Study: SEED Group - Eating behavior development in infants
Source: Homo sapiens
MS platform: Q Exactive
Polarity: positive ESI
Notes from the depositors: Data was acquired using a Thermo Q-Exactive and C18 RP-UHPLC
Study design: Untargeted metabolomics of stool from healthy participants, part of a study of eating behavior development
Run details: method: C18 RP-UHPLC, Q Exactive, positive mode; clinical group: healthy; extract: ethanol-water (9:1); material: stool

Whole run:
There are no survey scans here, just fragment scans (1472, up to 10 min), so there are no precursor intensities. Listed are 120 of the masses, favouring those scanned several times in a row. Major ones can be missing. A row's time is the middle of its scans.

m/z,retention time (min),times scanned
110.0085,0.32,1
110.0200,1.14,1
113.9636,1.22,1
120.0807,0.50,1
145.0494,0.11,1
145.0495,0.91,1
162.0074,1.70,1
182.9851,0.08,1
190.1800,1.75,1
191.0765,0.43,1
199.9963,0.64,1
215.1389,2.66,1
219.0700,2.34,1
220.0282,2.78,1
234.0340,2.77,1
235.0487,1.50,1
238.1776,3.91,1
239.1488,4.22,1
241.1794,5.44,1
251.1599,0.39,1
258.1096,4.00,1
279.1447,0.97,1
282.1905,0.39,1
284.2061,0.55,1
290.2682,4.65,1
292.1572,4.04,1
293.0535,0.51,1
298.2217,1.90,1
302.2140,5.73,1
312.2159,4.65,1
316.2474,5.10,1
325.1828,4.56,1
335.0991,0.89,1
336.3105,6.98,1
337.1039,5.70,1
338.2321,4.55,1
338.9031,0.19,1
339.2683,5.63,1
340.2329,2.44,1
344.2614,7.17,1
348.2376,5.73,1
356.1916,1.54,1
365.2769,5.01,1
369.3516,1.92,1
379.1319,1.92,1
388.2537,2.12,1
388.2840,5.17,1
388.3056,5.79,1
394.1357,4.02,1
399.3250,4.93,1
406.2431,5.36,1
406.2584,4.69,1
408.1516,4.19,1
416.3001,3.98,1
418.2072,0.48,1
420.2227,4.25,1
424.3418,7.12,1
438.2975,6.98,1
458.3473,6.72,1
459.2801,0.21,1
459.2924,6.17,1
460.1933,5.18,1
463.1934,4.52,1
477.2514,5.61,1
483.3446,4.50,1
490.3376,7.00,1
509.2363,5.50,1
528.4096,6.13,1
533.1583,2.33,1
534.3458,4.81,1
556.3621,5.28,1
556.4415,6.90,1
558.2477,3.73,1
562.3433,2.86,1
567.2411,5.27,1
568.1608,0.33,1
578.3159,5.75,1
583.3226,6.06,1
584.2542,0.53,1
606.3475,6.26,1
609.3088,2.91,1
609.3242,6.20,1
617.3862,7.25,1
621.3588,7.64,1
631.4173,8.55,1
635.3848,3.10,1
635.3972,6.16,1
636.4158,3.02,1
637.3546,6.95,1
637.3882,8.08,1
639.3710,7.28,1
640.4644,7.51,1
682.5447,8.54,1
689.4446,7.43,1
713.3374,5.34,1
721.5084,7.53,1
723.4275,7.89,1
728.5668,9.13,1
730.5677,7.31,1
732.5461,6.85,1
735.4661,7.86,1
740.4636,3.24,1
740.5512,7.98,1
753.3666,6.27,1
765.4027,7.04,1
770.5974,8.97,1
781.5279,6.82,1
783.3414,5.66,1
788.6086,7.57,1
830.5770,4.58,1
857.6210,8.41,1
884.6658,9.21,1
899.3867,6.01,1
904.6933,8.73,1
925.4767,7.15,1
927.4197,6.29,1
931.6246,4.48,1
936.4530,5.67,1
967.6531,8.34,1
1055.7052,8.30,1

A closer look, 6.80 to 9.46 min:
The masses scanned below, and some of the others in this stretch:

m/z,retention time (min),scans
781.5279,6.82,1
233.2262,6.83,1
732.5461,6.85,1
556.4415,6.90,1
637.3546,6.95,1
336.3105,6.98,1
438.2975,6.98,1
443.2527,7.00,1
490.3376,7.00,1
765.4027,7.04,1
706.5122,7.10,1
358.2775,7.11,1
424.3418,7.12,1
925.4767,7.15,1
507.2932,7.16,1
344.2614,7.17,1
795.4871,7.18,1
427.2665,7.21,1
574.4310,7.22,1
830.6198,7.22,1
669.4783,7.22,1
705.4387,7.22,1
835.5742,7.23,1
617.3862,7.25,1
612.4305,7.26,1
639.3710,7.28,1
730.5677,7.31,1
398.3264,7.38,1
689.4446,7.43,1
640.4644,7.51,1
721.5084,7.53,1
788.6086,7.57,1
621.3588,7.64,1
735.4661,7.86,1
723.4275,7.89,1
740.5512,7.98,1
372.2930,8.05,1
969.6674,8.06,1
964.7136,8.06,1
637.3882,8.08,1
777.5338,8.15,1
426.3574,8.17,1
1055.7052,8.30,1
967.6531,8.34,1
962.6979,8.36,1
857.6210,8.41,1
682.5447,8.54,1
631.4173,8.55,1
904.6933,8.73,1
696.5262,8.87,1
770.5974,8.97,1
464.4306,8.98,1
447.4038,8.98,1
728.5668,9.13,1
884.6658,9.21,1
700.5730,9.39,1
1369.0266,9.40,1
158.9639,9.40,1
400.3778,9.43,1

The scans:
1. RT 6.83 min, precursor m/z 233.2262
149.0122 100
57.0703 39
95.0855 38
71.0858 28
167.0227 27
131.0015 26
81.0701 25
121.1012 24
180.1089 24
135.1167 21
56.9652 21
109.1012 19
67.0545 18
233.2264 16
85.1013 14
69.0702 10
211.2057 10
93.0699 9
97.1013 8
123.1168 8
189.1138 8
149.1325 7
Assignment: Best ion formula, uncertain: C17H29+.
Fragment ions:
m/z 57.0703 C4H9+
m/z 67.0545 C5H7+
m/z 69.0702 C5H9+
m/z 71.0858 C5H11+
m/z 81.0701 C6H9+
m/z 85.1013 C6H13+
m/z 93.0699 C7H9+
m/z 95.0855 C7H11+
m/z 97.1013 C7H13+
m/z 109.1012 C8H13+
m/z 121.1012 C9H13+
m/z 123.1168 C9H15+
m/z 135.1167 C10H15+ loss of C7H14
m/z 149.1325 C11H17+ loss of C6H12
m/z 233.2264 C17H29+ precursor

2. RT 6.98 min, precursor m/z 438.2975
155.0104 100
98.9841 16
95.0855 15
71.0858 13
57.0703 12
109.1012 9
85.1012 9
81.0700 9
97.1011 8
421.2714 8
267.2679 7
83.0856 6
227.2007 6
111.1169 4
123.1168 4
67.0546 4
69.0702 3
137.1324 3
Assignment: Ion formula C21H45NO6P+; adduct and structure open.
Possible structures for C21H41O6P [M+NH4]+ (probability):
CPA(18:0/0:0), CCCCCCCCCCCCCCCCCC(=O)OCC1COP(=O)(O)O1 (45%)
CCCCCCCC=CCCCCCCCCC1OCC(COP(=O)(O)O)O1 (3%)
something else (52%)
Fragment ions:
m/z 57.0703 C4H9+
m/z 71.0858 C5H11+
m/z 81.0700 C6H9+
m/z 83.0856 C6H11+
m/z 85.1012 C6H13+
m/z 95.0855 C7H11+
m/z 97.1011 C7H13+
m/z 98.9841 H4O4P+
m/z 109.1012 C8H13+
m/z 111.1169 C8H15+
m/z 123.1168 C9H15+
m/z 155.0104 C3H8O5P+
m/z 227.2007 C14H27O2+
m/z 267.2679 C18H35O+
m/z 421.2714 C21H42O6P+ loss of NH3

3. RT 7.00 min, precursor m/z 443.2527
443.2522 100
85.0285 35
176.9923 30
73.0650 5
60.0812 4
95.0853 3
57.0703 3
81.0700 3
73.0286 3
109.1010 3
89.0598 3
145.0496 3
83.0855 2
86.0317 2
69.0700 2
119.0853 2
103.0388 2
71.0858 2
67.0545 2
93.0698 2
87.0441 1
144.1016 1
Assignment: Ion formula C21H41NaO6P+; adduct and structure open. This ion alone may not settle the call.
Fragment ions:
m/z 57.0703 C4H9+
m/z 67.0545 C5H7+
m/z 69.0700 C5H9+
m/z 71.0858 C5H11+
m/z 73.0286 C3H5O2+
m/z 73.0650 C4H9O+
m/z 81.0700 C6H9+
m/z 83.0855 C6H11+
m/z 85.0285 C4H5O2+
m/z 87.0441 C4H7O2+
m/z 93.0698 C7H9+
m/z 95.0853 C7H11+
m/z 103.0388 C4H7O3+
m/z 109.1010 C8H13+
m/z 119.0853 C9H11+
m/z 176.9923 C3H7NaO5P+
m/z 443.2522 C21H41NaO6P+ precursor

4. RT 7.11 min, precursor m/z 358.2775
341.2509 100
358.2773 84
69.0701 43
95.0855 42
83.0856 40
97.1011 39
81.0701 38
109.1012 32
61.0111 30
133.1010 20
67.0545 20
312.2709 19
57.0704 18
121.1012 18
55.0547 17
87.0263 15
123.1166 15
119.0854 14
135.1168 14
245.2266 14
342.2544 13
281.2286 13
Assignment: C20H40NO2S+ fits the precursor's mass; [M+H]+ of C20H39NO2S. Structure not assigned.
Fragment ions:
m/z 55.0547 C4H7+
m/z 57.0704 C4H9+
m/z 61.0111 C2H5S+
m/z 67.0545 C5H7+
m/z 69.0701 C5H9+
m/z 81.0701 C6H9+
m/z 83.0856 C6H11+
m/z 87.0263 C4H7S+
m/z 95.0855 C7H11+
m/z 97.1011 C7H13+
m/z 109.1012 C8H13+
m/z 119.0854 C9H11+
m/z 121.1012 C9H13+
m/z 123.1166 C9H15+
m/z 135.1168 C10H15+
m/z 245.2266 C18H29+
m/z 281.2286 C18H33S+ loss of C2H7NO2
m/z 312.2709 C19H38NS+ loss of CH2O2
m/z 341.2509 C20H37O2S+ loss of NH3
m/z 358.2773 C20H40NO2S+ precursor

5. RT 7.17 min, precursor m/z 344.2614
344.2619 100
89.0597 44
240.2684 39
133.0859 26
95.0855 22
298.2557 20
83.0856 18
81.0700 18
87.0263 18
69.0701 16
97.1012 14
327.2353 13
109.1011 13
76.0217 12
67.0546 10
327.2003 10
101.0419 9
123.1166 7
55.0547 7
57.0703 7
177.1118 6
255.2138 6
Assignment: Precursor loses NH3 to 327.2353, CH2O2 to 298.2557. Low-mass fragments fit 123.1166 C9H15+, 109.1011 C8H13+, 97.1012 C7H13+, 95.0855 C7H11+, 89.0597 C4H9O2+, 83.0856 C6H11+, 81.0700 C6H9+, 69.0701 C5H9+, 67.0546 C5H7+, 57.0703 C4H9+, 55.0547 C4H7+.

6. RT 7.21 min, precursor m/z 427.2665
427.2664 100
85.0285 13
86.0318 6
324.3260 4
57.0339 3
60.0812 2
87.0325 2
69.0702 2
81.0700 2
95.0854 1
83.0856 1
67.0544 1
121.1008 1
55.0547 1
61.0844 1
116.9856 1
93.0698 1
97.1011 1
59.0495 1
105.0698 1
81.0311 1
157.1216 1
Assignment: Best ion formula, uncertain: C21H40NaO7+.
Fragment ions:
m/z 55.0547 C4H7+
m/z 57.0339 C3H5O+
m/z 59.0495 C3H7O+
m/z 67.0544 C5H7+
m/z 69.0702 C5H9+
m/z 81.0311 C3H6NaO+
m/z 81.0700 C6H9+
m/z 83.0856 C6H11+
m/z 85.0285 C4H5O2+
m/z 93.0698 C7H9+
m/z 95.0854 C7H11+
m/z 97.1011 C7H13+
m/z 105.0698 C8H9+
m/z 121.1008 C9H13+
m/z 157.1216 C9H17O2+
m/z 427.2664 C21H40NaO7+ precursor

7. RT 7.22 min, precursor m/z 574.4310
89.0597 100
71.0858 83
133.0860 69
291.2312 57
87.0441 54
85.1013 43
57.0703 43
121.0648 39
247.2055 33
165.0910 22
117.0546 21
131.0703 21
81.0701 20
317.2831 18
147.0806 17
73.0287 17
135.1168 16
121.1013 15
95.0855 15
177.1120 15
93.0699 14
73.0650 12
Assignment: Likely formula C31H56O8 ([M+NH4]+, ion C31H60NO8+).
Possible structures for C31H56O8 [M+NH4]+ (probability):
CCCCCCCCCc1ccc(OCCOCCOCCOCCOCCOCCOCCOCC)cc1 (11%)
CCCCCCCCCCCc1ccc(OCCOCCOCCOCCOCCOCCOCCO)cc1 (in silico) (5%)
something else (84%)
Fragment ions:
m/z 57.0703 C4H9+
m/z 71.0858 C5H11+
m/z 73.0287 C3H5O2+
m/z 73.0650 C4H9O+
m/z 81.0701 C6H9+
m/z 85.1013 C6H13+
m/z 87.0441 C4H7O2+
m/z 93.0699 C7H9+
m/z 95.0855 C7H11+
m/z 117.0546 C5H9O3+
m/z 121.0648 C8H9O+
m/z 121.1013 C9H13+
m/z 131.0703 C6H11O3+
m/z 135.1168 C10H15+
m/z 147.0806 C10H11O+
m/z 165.0910 C10H13O2+
m/z 247.2055 C17H27O+
m/z 291.2312 C19H31O2+

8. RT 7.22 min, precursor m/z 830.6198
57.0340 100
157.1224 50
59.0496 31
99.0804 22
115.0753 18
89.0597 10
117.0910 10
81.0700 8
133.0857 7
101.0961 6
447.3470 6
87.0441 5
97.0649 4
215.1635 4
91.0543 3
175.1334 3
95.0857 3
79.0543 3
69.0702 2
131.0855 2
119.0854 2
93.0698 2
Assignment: Best ion formula, uncertain: C42H88NO14+.
Possible structures for C42H84O14 [M+NH4]+ (probability):
C=CCOCC(C)OCC(C)OCC(C)OCC(C)OCC(C)OCC(C)OCC(C)OCC(C)OCC(C)OCC(C)OCC(C)OCC(C)OCC(C)O (in silico) (8%)
C=CCOC(C)COC(C)COC(C)COC(C)COC(C)COC(C)COC(C)COC(C)COC(C)COC(C)COC(C)COC(C)COC(C)CO (in silico) (5%)
something else (87%)
Fragment ions:
m/z 57.0340 C3H5O+
m/z 59.0496 C3H7O+
m/z 81.0700 C6H9+
m/z 87.0441 C4H7O2+
m/z 89.0597 C4H9O2+
m/z 97.0649 C6H9O+
m/z 99.0804 C6H11O+
m/z 101.0961 C6H13O+
m/z 115.0753 C6H11O2+
m/z 117.0910 C6H13O2+
m/z 157.1224 C9H17O2+
m/z 447.3470 C28H47O4+

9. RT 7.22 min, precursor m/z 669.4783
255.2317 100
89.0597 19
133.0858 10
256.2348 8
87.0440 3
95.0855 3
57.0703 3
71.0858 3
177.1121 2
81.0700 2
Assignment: Candidate ion formulas, none certain: C34H69O12+ 0.60; C35H65N4O8+ 0.11. Top candidate: [M+H]+ of C34H68O12. Assuming C34H69O12+: fragments: 255.2317 C16H31O2+, 89.0597 C4H9O2+.

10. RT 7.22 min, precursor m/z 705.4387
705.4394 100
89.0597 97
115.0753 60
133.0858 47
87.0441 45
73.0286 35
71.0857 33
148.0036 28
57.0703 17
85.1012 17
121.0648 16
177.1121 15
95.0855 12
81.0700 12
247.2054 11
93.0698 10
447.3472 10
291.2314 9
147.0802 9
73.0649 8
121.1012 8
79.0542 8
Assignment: Best ion formula, uncertain: C34H66NaO13+.
Possible structures for C34H66O13 [M+Na]+ (probability):
CCCCCCCCCCCCCC(=O)OCCOCCOCCOCCOCCOCCOCCOCCOCCOCC(=O)O (in silico) (9%)
CCCCCCCCCCCC(=O)OCCOCCOCCOCCOCCOCCOCCOCCOCCOCCOC(C)=O (5%)
CCCCCCCCCC(=O)OCCOCCOCCOCCOCCOCCOCCOCCOCCOCCOC(=O)CCC (3%)
something else (83%)
Fragment ions:
m/z 57.0703 C4H9+
m/z 71.0857 C5H11+
m/z 73.0286 C3H5O2+
m/z 73.0649 C4H9O+
m/z 79.0542 C6H7+
m/z 81.0700 C6H9+
m/z 85.1012 C6H13+
m/z 87.0441 C4H7O2+
m/z 89.0597 C4H9O2+
m/z 93.0698 C7H9+
m/z 95.0855 C7H11+
m/z 115.0753 C6H11O2+
m/z 121.0648 C8H9O+
m/z 121.1012 C9H13+
m/z 147.0802 C10H11O+
m/z 177.1121 C8H17O4+
m/z 247.2054 C17H27O+
m/z 291.2314 C19H31O2+
m/z 705.4394 C34H66NaO13+ precursor

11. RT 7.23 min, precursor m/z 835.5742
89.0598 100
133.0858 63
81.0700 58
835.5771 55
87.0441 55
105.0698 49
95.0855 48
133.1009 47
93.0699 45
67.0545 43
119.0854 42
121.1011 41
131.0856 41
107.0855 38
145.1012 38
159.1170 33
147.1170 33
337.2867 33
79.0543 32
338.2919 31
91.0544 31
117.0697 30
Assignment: Low-mass fragments fit 159.1170 C12H15+, 147.1170 C11H15+, 145.1012 C11H13+, 131.0856 C10H11+, 121.1011 C9H13+, 119.0854 C9H11+, 117.0697 C9H9+, 107.0855 C8H11+, 105.0698 C8H9+, 95.0855 C7H11+, 93.0699 C7H9+, 91.0544 C7H7+, 89.0598 C4H9O2+, 87.0441 C4H7O2+, 81.0700 C6H9+, 79.0543 C6H7+, 67.0545 C5H7+.

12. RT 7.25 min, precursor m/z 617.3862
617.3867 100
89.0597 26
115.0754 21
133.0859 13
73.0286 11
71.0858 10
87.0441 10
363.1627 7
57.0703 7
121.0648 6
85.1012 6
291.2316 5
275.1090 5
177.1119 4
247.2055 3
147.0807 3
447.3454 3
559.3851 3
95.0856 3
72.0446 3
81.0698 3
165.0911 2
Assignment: Likely formula C30H58O11 ([M+Na]+, ion C30H58NaO11+).
Possible structures for C30H58O11 [M+Na]+ (probability):
CCCCCCCCCCCCCC(=O)OCCOCCOCCOCCOCCOCCOCCOCC(=O)O (in silico) (15%)
CCCCCCCCCCC=COCCOCCOCCOCCOCCOCCOCCOCCOCC(=O)O (in silico) (3%)
something else (82%)
Fragment ions:
m/z 57.0703 C4H9+
m/z 71.0858 C5H11+
m/z 73.0286 C3H5O2+
m/z 81.0698 C6H9+
m/z 85.1012 C6H13+
m/z 87.0441 C4H7O2+
m/z 89.0597 C4H9O2+
m/z 95.0856 C7H11+
m/z 115.0754 C6H11O2+
m/z 121.0648 C8H9O+
m/z 147.0807 C10H11O+
m/z 165.0911 C10H13O2+
m/z 177.1119 C8H17O4+
m/z 247.2055 C17H27O+
m/z 275.1090 C10H20NaO7+
m/z 291.2316 C19H31O2+
m/z 363.1627 C14H28NaO9+
m/z 559.3851 C30H55O9+
m/z 617.3867 C30H58NaO11+ precursor

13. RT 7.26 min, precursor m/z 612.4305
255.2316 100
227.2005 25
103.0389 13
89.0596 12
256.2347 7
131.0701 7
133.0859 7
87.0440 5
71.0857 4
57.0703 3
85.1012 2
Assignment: Elutes with scan 12, and together they fit one molecule, C30H58O11, as [M+Na]+ there and [M+NH4]+ here. Tentatively CCCCCCCCCCCC(=O)OCCOCCOCCOCCOCCOCCOCCOCCOC(C)=O or a related isomer (C30H58O11, [M+NH4]+). Class: Fatty Acyls. This scan alone may not settle the call.
Fragment ions:
m/z 87.0440 C4H7O2+
m/z 89.0596 C4H9O2+
m/z 103.0389 C4H7O3+
m/z 131.0701 C6H11O3+
m/z 227.2005 C14H27O2+
m/z 255.2316 C16H31O2+

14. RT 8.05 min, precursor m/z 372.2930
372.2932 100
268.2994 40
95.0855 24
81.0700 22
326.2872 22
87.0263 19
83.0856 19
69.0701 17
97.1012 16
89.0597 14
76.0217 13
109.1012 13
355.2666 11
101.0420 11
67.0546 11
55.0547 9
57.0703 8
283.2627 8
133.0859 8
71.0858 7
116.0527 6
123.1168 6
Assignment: Likely formula C21H41NO2S ([M+H]+, ion C21H42NO2S+). Class: Carboxylic acids and derivatives.
Possible structures for C21H41NO2S [M+H]+ (probability):
CCCCCCCCCCCCCCCCCC1NC(C(=O)O)CS1 (in silico) (20%)
something else (80%)
Fragment ions:
m/z 55.0547 C4H7+
m/z 57.0703 C4H9+
m/z 67.0546 C5H7+
m/z 69.0701 C5H9+
m/z 71.0858 C5H11+
m/z 76.0217 C2H6NS+
m/z 81.0700 C6H9+
m/z 83.0856 C6H11+
m/z 87.0263 C4H7S+
m/z 95.0855 C7H11+
m/z 97.1012 C7H13+
m/z 101.0420 C5H9S+
m/z 109.1012 C8H13+
m/z 116.0527 C5H10NS+
m/z 123.1168 C9H15+
m/z 268.2994 C18H38N+
m/z 283.2627 C18H35O2+ loss of C3H7NS
m/z 326.2872 C20H40NS+ loss of CH2O2
m/z 355.2666 C21H39O2S+ loss of NH3
m/z 372.2932 C21H42NO2S+ precursor

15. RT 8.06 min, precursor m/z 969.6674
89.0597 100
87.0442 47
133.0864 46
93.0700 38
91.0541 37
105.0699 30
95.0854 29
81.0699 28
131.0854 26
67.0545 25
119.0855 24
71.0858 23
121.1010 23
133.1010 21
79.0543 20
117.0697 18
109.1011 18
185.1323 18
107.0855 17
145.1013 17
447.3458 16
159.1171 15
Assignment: Likely formula C48H98O17 ([M+Na]+, ion C48H98NaO17+). This ion alone may not settle the call.
Fragment ions:
m/z 67.0545 C5H7+
m/z 71.0858 C5H11+
m/z 79.0543 C6H7+
m/z 81.0699 C6H9+
m/z 87.0442 C4H7O2+
m/z 89.0597 C4H9O2+
m/z 91.0541 C7H7+
m/z 93.0700 C7H9+
m/z 95.0854 C7H11+
m/z 105.0699 C8H9+
m/z 107.0855 C8H11+
m/z 109.1011 C8H13+
m/z 117.0697 C9H9+
m/z 119.0855 C9H11+
m/z 121.1010 C9H13+
m/z 131.0854 C10H11+
m/z 145.1013 C11H13+
m/z 159.1171 C12H15+
m/z 185.1323 C14H17+

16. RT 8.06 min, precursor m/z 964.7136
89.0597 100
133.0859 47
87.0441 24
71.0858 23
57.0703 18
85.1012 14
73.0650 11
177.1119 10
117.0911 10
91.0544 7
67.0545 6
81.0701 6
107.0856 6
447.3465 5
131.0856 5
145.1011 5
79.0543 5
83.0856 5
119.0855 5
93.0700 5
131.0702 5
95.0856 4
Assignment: Comes out with scan 15, and the two masses fit one molecule, C48H98O17, as [M+Na]+ there and [M+NH4]+ here. So this ion is probably C48H102NO17+.
Fragment ions:
m/z 57.0703 C4H9+
m/z 67.0545 C5H7+
m/z 71.0858 C5H11+
m/z 73.0650 C4H9O+
m/z 79.0543 C6H7+
m/z 81.0701 C6H9+
m/z 83.0856 C6H11+
m/z 85.1012 C6H13+
m/z 87.0441 C4H7O2+
m/z 89.0597 C4H9O2+
m/z 91.0544 C7H7+
m/z 93.0700 C7H9+
m/z 95.0856 C7H11+
m/z 107.0856 C8H11+
m/z 117.0911 C6H13O2+
m/z 119.0855 C9H11+
m/z 131.0702 C6H11O3+
m/z 131.0856 C10H11+
m/z 145.1011 C11H13+
m/z 177.1119 C8H17O4+
m/z 447.3465 C28H47O4+

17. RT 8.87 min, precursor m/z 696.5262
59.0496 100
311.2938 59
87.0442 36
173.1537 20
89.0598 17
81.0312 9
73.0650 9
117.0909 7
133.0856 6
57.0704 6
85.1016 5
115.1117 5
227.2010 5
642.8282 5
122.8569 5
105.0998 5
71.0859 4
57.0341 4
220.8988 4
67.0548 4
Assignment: Likely formula C36H70O11 ([M+NH4]+, ion C36H74NO11+). Class: Fatty Acyls.
Possible structures for C36H70O11 [M+NH4]+ (probability):
CCCCCCCCCCCCCCCCCC(=O)OCCOCCOCCOCCOCCOCCOCCOCCOC(C)=O (33%)
CCCCCCCCCCCCCCCCCC(=O)OCCOCCOCCOCCOCCOCCOCCOCCC(=O)OC (27%)
something else (40%)
Fragment ions:
m/z 57.0341 C3H5O+
m/z 57.0704 C4H9+
m/z 59.0496 C3H7O+
m/z 71.0859 C5H11+
m/z 73.0650 C4H9O+
m/z 85.1016 C6H13+
m/z 87.0442 C4H7O2+
m/z 89.0598 C4H9O2+
m/z 115.1117 C7H15O+
m/z 117.0909 C6H13O2+
m/z 173.1537 C10H21O2+
m/z 227.2010 C14H27O2+
m/z 311.2938 C20H39O2+

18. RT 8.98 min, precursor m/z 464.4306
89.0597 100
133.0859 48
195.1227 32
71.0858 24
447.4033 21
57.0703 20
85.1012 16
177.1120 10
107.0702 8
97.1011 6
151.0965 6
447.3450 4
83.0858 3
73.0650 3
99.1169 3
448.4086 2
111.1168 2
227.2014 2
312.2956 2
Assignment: Tentatively 2-[2-[2-(2-octadecoxyethoxy)ethoxy]ethoxy]ethanol, CCCCCCCCCCCCCCCCCCOCCOCCOCCOCCO or a related isomer (C26H54O5, [M+NH4]+). Class: Organooxygen compounds.
Fragment ions:
m/z 57.0703 C4H9+
m/z 71.0858 C5H11+
m/z 85.1012 C6H13+
m/z 97.1011 C7H13+
m/z 107.0702 C4H11O3+
m/z 151.0965 C6H15O4+
m/z 195.1227 C8H19O5+
m/z 447.4033 C26H55O5+ loss of NH3

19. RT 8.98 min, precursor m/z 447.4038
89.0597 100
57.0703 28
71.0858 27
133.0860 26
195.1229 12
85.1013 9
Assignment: Appears at about the same time as scan 18, and together they fit one molecule, C26H54O5, as [M+NH4]+ there and [M+H]+ here. So this ion is probably C26H55O5+.
Fragment ions:
m/z 57.0703 C4H9+
m/z 71.0858 C5H11+
m/z 85.1013 C6H13+
m/z 195.1229 C8H19O5+

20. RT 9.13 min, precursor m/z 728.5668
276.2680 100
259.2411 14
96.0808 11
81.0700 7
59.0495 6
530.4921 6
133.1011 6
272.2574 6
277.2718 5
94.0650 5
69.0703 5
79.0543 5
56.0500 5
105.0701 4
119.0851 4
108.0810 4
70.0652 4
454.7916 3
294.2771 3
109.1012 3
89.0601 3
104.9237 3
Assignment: Lipid HexCer 35:2;O3 (C41H77NO9, [M+H]+); chains and positions are not fixed.
Fragment ions:
m/z 56.0500 C3H6N+
m/z 59.0495 C3H7O+
m/z 69.0703 C5H9+
m/z 79.0543 C6H7+
m/z 81.0700 C6H9+
m/z 94.0650 C6H8N+
m/z 96.0808 C6H10N+
m/z 105.0701 C8H9+
m/z 119.0851 C9H11+
m/z 259.2411 C19H31+
m/z 272.2574 C16H34NO2+
m/z 276.2680 C19H34N+
m/z 530.4921 C35H64NO2+

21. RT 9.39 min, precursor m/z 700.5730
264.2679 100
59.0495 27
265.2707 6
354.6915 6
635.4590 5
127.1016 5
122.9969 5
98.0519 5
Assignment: The fragments point to hexosylceramide: HexCer 18:1;O2/16:0, C40H77NO8, [M+H]+. Double-bond positions are not determined.
Fragment ions:
m/z 59.0495 C3H7O+
m/z 264.2679 C18H34N+

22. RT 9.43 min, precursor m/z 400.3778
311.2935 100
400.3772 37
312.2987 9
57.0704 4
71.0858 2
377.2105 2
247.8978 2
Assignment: Ion formula C24H50NO3+; adduct and structure open.
Possible structures for C24H50NO3 [M]+ (probability):
2-hydroxyethyl-dimethyl-(2-octadecanoyloxyethyl)azanium, CCCCCCCCCCCCCCCCCC(=O)OCC[N+](C)(C)CCO (25%)
something else (75%)
Fragment ions:
m/z 311.2935 C20H39O2+ loss of C4H11NO
m/z 400.3772 C24H50NO3+ precursor

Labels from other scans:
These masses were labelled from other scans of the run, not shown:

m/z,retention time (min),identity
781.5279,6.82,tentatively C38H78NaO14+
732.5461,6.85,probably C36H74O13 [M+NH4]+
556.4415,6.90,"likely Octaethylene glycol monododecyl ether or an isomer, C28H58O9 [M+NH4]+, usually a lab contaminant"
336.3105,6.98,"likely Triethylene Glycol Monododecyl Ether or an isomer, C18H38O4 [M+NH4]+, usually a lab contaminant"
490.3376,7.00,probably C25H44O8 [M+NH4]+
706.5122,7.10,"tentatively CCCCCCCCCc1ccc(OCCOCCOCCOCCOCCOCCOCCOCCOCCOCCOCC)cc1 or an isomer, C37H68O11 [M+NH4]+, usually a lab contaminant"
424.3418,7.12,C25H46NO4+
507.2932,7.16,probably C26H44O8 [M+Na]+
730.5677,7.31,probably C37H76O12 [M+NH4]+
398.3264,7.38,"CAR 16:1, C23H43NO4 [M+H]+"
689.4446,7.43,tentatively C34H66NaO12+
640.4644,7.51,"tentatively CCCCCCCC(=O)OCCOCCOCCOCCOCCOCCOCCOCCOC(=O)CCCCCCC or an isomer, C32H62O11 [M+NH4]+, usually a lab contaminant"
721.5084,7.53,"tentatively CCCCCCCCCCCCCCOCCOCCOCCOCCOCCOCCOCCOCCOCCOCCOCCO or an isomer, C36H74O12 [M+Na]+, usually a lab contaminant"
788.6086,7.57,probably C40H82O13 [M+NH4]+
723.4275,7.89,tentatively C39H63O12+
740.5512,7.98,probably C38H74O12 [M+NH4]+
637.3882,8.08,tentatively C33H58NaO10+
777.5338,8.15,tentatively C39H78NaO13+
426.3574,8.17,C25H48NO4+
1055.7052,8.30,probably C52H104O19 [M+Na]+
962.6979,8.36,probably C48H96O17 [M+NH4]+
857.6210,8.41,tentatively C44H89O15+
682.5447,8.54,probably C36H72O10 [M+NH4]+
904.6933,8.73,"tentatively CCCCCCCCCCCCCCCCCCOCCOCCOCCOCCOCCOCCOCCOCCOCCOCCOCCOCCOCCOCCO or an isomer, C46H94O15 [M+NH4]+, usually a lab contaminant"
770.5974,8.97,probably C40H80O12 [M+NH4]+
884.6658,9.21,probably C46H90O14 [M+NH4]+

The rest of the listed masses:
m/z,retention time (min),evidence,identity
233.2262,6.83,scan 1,tentatively C17H29+
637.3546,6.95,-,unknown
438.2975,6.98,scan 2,C21H45NO6P+
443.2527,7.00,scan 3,probably C21H41NaO6P+
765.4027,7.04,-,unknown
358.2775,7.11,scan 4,probably C20H39NO2S [M+H]+
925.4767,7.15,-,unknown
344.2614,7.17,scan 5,unknown
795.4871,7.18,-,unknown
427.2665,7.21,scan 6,tentatively C21H40NaO7+
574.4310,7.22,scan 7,probably C31H56O8 [M+NH4]+
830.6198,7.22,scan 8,tentatively C42H88NO14+
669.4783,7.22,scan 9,unknown
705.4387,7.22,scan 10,tentatively C34H66NaO13+
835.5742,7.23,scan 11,unknown
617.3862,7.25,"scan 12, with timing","probably [M+Na]+ of the molecule that gives 612.4305 (C30H58O11), usually a lab contaminant"
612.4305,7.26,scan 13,"tentatively CCCCCCCCCCCC(=O)OCCOCCOCCOCCOCCOCCOCCOCCOC(C)=O or an isomer, C30H58O11 [M+NH4]+, usually a lab contaminant"
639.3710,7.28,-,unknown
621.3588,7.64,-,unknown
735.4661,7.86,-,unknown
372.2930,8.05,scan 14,probably C21H41NO2S [M+H]+
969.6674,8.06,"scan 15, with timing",probably [M+Na]+ of the molecule that gives 964.7136 (C48H98O17)
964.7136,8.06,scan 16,probably C48H98O17 [M+NH4]+
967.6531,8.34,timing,probably [M+Na]+ of the molecule that gives 962.6979 (C48H96O17)
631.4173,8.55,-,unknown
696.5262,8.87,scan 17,probably C36H70O11 [M+NH4]+
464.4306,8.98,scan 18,"tentatively 2-[2-[2-(2-octadecoxyethoxy)ethoxy]ethoxy]ethanol or an isomer, C26H54O5 [M+NH4]+, usually a lab contaminant"
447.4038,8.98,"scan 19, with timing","probably [M+H]+ of the molecule that gives 464.4306 (C26H54O5), usually a lab contaminant"
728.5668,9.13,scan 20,"HexCer 35:2;O3, C41H77NO9 [M+H]+"
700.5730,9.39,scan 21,"HexCer 18:1;O2/16:0, C40H77NO8 [M+H]+"
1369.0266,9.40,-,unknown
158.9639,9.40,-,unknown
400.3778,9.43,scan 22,C24H50NO3+

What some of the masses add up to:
- At 7.26 min, 2 masses probably come from one molecule, tentatively CCCCCCCCCCCC(=O)OCCOCCOCCOCCOCCOCCOCCOCCOC(C)=O or an isomer (C30H58O11), usually a lab contaminant: 612.4305 [M+NH4]+ and 617.3862 [M+Na]+.
- At 8.06 min, 2 masses probably come from one molecule, C48H98O17: 964.7136 [M+NH4]+ and 969.6674 [M+Na]+.
- At 8.36 min, 2 masses probably come from one molecule, C48H96O17: 962.6979 [M+NH4]+ and 967.6531 [M+Na]+.
- At 8.98 min, 2 masses probably come from one molecule, tentatively 2-[2-[2-(2-octadecoxyethoxy)ethoxy]ethoxy]ethanol or an isomer (C26H54O5), usually a lab contaminant: 464.4306 [M+NH4]+ and 447.4038 [M+H]+.